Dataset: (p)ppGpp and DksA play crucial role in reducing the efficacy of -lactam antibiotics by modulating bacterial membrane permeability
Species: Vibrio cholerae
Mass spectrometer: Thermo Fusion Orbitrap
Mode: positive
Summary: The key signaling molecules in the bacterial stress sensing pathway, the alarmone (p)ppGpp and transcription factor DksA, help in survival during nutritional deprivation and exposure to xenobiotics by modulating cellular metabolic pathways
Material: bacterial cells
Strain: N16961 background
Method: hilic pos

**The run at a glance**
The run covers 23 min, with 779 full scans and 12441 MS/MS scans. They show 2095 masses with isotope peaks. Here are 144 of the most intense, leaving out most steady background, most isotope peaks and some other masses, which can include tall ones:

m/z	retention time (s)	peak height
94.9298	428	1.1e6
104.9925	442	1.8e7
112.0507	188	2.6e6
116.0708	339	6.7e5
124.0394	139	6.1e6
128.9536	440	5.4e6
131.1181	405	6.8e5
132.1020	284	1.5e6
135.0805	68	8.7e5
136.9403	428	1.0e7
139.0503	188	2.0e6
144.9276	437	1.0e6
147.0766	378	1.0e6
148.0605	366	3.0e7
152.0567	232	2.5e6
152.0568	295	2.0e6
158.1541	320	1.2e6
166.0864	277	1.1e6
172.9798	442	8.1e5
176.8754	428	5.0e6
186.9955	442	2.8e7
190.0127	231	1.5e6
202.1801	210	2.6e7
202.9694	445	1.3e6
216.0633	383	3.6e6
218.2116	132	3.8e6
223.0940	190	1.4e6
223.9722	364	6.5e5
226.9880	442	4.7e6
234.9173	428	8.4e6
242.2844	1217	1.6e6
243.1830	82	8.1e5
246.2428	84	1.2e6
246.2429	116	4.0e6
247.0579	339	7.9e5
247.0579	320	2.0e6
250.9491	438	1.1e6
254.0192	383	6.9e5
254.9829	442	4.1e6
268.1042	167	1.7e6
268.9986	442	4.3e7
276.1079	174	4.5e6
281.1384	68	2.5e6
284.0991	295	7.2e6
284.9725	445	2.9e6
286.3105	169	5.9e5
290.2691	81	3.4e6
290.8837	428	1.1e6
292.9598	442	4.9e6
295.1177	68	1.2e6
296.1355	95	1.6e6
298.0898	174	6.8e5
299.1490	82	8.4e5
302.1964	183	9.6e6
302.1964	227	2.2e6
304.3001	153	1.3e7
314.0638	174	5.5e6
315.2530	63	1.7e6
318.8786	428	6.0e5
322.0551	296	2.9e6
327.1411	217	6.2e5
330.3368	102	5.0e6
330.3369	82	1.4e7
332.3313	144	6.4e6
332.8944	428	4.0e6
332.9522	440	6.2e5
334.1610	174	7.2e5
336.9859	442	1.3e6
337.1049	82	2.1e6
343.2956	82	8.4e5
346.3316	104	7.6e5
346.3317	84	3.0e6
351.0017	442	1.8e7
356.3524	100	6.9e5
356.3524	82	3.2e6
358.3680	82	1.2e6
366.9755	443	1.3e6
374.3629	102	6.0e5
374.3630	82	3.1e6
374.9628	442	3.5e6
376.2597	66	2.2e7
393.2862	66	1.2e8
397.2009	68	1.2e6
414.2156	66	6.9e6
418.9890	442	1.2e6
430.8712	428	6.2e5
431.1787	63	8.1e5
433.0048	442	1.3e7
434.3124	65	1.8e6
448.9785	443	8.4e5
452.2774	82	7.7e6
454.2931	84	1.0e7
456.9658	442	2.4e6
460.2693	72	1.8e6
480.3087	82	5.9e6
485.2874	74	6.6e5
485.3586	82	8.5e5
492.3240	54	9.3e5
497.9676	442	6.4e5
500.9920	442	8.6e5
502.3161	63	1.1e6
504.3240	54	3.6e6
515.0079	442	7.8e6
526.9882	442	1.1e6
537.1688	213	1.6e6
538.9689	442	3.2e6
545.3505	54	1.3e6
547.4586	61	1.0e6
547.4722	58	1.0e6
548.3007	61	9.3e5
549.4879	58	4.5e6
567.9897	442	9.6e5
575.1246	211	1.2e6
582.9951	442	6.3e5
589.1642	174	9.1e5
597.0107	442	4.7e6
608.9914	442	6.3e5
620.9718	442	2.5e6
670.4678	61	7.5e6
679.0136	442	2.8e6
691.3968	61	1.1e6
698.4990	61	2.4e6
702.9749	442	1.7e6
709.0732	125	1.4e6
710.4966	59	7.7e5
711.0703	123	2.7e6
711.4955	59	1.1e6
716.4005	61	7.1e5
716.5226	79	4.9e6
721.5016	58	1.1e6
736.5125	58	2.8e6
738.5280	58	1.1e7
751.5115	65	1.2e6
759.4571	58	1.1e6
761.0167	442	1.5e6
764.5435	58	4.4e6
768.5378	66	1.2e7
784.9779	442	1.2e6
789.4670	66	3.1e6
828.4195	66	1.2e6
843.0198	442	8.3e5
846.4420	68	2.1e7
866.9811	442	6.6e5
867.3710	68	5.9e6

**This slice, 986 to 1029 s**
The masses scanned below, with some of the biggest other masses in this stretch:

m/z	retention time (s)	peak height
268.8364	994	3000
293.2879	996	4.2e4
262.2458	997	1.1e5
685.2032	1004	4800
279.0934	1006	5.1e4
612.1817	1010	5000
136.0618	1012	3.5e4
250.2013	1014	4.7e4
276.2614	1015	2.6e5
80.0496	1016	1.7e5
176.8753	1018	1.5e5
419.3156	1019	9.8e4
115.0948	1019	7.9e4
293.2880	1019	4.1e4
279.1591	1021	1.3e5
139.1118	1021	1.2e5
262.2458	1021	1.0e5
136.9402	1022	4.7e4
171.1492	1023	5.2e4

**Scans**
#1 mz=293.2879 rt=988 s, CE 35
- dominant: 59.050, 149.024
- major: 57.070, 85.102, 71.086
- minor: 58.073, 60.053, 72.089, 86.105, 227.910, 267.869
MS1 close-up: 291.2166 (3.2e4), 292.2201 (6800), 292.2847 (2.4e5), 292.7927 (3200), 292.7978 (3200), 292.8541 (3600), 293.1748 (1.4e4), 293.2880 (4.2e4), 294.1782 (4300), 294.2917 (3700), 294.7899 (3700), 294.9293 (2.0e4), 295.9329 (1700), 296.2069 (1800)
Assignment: Ion C16H38NO3+, likely [M+NH4]+ of C16H34O3; structure open. The selected precursor is its M+1 isotope peak. Confidence 0.89.

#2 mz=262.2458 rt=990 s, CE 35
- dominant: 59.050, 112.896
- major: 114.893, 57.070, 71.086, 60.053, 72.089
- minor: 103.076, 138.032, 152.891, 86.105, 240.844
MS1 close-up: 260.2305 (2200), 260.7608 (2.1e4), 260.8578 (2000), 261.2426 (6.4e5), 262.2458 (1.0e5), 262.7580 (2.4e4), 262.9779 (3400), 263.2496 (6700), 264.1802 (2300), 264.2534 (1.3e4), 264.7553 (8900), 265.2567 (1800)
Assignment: The ion is C15H33O3+. The selected precursor is its M+1 isotope peak.

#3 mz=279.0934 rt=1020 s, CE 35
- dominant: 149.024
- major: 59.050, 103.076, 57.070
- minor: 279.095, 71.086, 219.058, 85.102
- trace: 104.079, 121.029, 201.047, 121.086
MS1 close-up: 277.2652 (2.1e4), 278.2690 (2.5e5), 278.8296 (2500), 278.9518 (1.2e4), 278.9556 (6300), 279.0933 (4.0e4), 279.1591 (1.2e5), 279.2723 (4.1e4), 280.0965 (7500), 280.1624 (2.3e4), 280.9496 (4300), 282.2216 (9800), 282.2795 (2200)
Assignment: Best ion formula, uncertain: C18H16OP+. Some main peaks are unassigned, so the spectrum may be mixed. The spectrum may be mixed.

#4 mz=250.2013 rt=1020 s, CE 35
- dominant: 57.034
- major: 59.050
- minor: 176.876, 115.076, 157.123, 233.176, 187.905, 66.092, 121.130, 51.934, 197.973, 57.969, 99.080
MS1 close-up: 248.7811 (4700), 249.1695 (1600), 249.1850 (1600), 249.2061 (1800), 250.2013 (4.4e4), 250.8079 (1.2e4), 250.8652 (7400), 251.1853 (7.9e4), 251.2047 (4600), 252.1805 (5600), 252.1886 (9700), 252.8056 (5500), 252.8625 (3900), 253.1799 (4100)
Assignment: Best ion formula, uncertain: C12H28NO4+. Confidence 0.67.
Peak formulas, by exact mass: m/z 233.176 C12H25O4+ (NH3 lost); m/z 157.123 C9H17O2+; m/z 115.076 C6H11O2+; m/z 99.080 C6H11O+; m/z 59.050 C3H7O+ (C9H21NO3 lost); m/z 57.034 C3H5O+
Possible structures for C12H24O4 [M+NH4]+ (probability): 31% C=CCOCC(C)OCC(C)OCC(C)O; 5% 2-[2-(2-prop-2-enoxypropoxy)propoxy]propan-1-ol, C=CCOC(C)COC(C)COC(C)CO; 64% not listed

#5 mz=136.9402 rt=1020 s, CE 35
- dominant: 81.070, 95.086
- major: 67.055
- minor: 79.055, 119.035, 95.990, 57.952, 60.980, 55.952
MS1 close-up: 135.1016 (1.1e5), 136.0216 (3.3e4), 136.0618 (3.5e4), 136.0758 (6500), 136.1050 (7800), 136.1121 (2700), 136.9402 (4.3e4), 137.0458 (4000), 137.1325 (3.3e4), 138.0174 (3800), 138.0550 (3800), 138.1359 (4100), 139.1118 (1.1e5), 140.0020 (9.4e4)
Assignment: No annotation. The spectrum may be mixed.

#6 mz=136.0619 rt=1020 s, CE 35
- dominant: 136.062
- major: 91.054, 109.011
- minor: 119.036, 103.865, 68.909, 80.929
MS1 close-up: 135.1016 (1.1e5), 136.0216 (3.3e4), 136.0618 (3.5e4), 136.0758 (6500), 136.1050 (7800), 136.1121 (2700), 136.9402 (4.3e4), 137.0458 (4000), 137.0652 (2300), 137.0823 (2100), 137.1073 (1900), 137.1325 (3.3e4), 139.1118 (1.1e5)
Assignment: The ion is C5H6N5+. The spectrum may be mixed.

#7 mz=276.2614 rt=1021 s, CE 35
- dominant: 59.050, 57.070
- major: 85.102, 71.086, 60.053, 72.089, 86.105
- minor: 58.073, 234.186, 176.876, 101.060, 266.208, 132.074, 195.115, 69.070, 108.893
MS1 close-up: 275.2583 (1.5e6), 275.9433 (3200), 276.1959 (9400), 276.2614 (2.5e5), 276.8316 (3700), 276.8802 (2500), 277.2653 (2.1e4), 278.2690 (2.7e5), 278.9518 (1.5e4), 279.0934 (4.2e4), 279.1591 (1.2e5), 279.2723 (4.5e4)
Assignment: Ion C16H35O3+, likely [M+H]+ of C16H34O3; structure open. The selected precursor is its M+1 isotope peak. Confidence 0.92.

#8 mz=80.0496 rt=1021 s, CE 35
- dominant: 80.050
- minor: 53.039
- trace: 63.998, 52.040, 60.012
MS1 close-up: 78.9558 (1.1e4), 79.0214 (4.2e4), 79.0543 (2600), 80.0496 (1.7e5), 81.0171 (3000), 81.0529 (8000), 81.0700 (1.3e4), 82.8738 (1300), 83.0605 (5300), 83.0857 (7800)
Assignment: The ion is C5H6N+. This scan alone may not settle the call. Confidence 0.98.
Peak formulas, by exact mass: m/z 80.050 precursor; m/z 53.039 C4H5+ (HCN lost)

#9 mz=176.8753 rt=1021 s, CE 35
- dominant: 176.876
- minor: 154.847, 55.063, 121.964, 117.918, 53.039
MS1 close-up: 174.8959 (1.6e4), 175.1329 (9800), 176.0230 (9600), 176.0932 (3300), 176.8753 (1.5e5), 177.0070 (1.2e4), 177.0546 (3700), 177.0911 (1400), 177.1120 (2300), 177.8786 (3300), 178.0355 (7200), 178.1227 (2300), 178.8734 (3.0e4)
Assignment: Likely inorganic or metal-containing ion. Confidence 0.65.

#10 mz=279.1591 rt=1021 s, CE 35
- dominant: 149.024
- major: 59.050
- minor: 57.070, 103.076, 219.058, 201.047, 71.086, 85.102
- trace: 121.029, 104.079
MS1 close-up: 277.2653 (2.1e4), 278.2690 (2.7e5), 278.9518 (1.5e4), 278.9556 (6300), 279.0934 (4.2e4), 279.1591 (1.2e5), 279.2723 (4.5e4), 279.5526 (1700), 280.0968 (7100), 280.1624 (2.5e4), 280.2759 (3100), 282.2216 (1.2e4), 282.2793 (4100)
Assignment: Ion C16H23O4+, likely [M+H]+ of C16H22O4; structure open. Confidence 0.87. Class: Benzene and substituted derivatives.
Peak formulas, by exact mass: m/z 149.024 C8H5O3+ (C8H18O lost); m/z 103.076 C5H11O2+ (C11H12O2 lost); m/z 85.102 C6H13+ (C10H10O4 lost); m/z 71.086 C5H11+; m/z 59.050 C3H7O+; m/z 57.070 C4H9+

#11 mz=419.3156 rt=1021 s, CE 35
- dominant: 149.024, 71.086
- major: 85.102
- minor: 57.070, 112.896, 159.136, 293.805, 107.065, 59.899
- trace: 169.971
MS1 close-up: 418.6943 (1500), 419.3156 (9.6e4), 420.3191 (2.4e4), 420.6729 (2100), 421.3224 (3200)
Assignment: Ranked ion formulas (unconfirmed): C26H43O4+, score 0.85. Top candidate: [M+H]+ of C26H42O4. Under C26H43O4+: fragments: 149.024 C8H5O3+, 85.102 C6H13+, 71.086 C5H11+, 57.070 C4H9+.

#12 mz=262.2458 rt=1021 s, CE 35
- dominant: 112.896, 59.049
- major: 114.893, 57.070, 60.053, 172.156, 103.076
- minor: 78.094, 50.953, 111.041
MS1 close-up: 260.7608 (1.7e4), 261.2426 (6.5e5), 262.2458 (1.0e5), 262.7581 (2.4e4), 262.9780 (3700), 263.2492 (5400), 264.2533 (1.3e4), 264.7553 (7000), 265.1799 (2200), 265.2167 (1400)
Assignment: The ion is C15H33O3+. The selected precursor is its M+1 isotope peak.

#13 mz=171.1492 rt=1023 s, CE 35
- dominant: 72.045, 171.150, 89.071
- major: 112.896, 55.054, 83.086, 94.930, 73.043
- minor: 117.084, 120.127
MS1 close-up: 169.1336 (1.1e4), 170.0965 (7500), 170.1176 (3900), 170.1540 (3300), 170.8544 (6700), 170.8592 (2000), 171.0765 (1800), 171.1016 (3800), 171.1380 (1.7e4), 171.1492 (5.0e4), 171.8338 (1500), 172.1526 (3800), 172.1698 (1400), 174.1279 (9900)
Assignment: [M+H]+ of C9H18N2O; best candidate, uncertain: 3-Cyclohexyl-1,1-dimethylurea, CN(C)C(=O)NC1CCCCC1. Confidence 0.60.
Peak formulas, by exact mass: m/z 171.150 precursor; m/z 89.071 C3H9N2O+ (C6H10 lost); m/z 83.086 C6H11+ (C3H8N2O lost); m/z 72.045 C3H6NO+ (C6H13N lost); m/z 55.054 C4H7+ (C5H12N2O lost)
Possible structures for C9H18N2O [M+H]+ (probability): 60% 3-Cyclohexyl-1,1-dimethylurea, CN(C)C(=O)NC1CCCCC1; 5% N,N,4,4,6-pentamethyl-5,6-dihydro-1,3-oxazin-2-amine, CC1CC(C)(C)N=C(N(C)C)O1; 35% not listed

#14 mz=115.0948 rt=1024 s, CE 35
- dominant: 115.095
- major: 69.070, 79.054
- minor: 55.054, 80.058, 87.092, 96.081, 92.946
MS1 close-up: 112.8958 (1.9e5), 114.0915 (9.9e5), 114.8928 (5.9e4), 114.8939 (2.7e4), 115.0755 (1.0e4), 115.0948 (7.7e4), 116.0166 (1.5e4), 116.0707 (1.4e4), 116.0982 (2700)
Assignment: [M+H]+ of C6H11NO; best candidate, uncertain: Caprolactam, OC1=NCCCCC1. The selected precursor is its M+1 isotope peak. Confidence 0.68. The spectrum may be mixed.

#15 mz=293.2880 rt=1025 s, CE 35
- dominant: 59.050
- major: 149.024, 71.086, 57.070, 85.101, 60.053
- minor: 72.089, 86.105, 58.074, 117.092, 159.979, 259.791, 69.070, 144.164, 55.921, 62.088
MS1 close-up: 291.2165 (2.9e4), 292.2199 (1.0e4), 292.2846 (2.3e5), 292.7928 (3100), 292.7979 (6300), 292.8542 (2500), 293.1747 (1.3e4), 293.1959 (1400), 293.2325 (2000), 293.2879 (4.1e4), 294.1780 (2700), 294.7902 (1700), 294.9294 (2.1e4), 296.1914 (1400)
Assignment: Ion C16H38NO3+, likely [M+NH4]+ of C16H34O3; structure open. The selected precursor is its M+1 isotope peak. Confidence 0.89.

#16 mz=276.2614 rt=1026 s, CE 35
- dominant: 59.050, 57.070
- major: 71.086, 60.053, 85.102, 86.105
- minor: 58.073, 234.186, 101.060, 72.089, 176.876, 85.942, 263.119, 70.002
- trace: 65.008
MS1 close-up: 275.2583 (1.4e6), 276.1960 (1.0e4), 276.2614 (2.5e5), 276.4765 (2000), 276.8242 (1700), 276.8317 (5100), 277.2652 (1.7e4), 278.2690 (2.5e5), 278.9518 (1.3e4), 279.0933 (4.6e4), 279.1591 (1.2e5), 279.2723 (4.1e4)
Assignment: Ion C16H35O3+, likely [M+H]+ of C16H34O3; structure open. The selected precursor is its M+1 isotope peak. Confidence 0.92.

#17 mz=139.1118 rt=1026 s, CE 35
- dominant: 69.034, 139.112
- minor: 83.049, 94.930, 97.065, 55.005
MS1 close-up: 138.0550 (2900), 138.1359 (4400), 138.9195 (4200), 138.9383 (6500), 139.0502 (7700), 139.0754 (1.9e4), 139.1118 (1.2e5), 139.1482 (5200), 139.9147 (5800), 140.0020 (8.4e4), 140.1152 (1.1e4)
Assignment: Tentatively Isophorone, CC1=CC(=O)CC(C)(C)C1 or a related isomer (C9H14O, [M+H]+). Confidence 0.52.
Peak formulas, by exact mass: m/z 139.112 precursor; m/z 97.065 C6H9O+ (C3H6 lost); m/z 83.049 C5H7O+ (C4H8 lost); m/z 69.034 C4H5O+ (C5H10 lost)
Possible structures for C9H14O [M+H]+ (probability): 31% Isophorone, CC1=CC(=O)CC(C)(C)C1; 14% 2-pentylfuran, CCCCCc1ccco1; 3% nona-1,3-dien-1-one, CCCCCC=CC=C=O; 52% not listed

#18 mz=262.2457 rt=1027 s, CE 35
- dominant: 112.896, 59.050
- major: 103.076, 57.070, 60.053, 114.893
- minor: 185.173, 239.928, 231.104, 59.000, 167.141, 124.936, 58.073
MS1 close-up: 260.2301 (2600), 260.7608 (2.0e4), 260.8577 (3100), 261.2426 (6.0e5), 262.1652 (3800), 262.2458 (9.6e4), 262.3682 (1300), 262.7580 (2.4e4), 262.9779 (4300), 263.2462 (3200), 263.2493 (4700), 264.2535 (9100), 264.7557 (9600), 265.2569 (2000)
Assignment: The ion is C15H33O3+. The selected precursor is its M+1 isotope peak.

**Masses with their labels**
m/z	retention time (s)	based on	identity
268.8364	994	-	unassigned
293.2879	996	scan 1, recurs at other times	perhaps an isotope peak of C16H38NO3+ (perhaps background, or a peak's tail)
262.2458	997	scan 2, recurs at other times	perhaps an isotope peak of C15H33O3+ (perhaps background, or a peak's tail)
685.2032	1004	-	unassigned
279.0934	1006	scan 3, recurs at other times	tentatively C18H16OP+ (the spectrum may be mixed) (perhaps background, or a peak's tail)
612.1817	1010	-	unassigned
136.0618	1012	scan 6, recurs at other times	probably C5H6N5+ (the spectrum may be mixed) (perhaps background, or a peak's tail)
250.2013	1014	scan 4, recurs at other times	tentatively C12H28NO4+ (perhaps background, or a peak's tail)
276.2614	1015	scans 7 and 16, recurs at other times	perhaps an isotope peak of C16H35O3+ (perhaps background, or a peak's tail)
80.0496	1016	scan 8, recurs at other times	probably C5H6N+ (perhaps background, or a peak's tail)
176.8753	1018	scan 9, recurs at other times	probably an inorganic or metal-containing ion (perhaps background, or a peak's tail)
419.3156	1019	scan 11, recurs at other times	unassigned (perhaps background, or a peak's tail)
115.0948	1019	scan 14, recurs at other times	perhaps an isotope peak of C6H12NO+ (perhaps background, or a peak's tail)
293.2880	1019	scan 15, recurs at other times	perhaps an isotope peak of C16H38NO3+ (perhaps background, or a peak's tail)
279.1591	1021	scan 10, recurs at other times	probably C16H22O4 [M+H]+ (perhaps background, or a peak's tail)
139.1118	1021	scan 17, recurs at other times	tentatively Isophorone or an isomer, C9H14O [M+H]+ (perhaps background, or a peak's tail)
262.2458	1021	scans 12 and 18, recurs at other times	perhaps an isotope peak of C15H33O3+ (perhaps background, or a peak's tail)
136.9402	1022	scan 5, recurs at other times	unassigned (perhaps background, or a peak's tail)
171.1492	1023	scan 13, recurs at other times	tentatively 3-Cyclohexyl-1,1-dimethylurea, C9H18N2O [M+H]+ (perhaps background, or a peak's tail)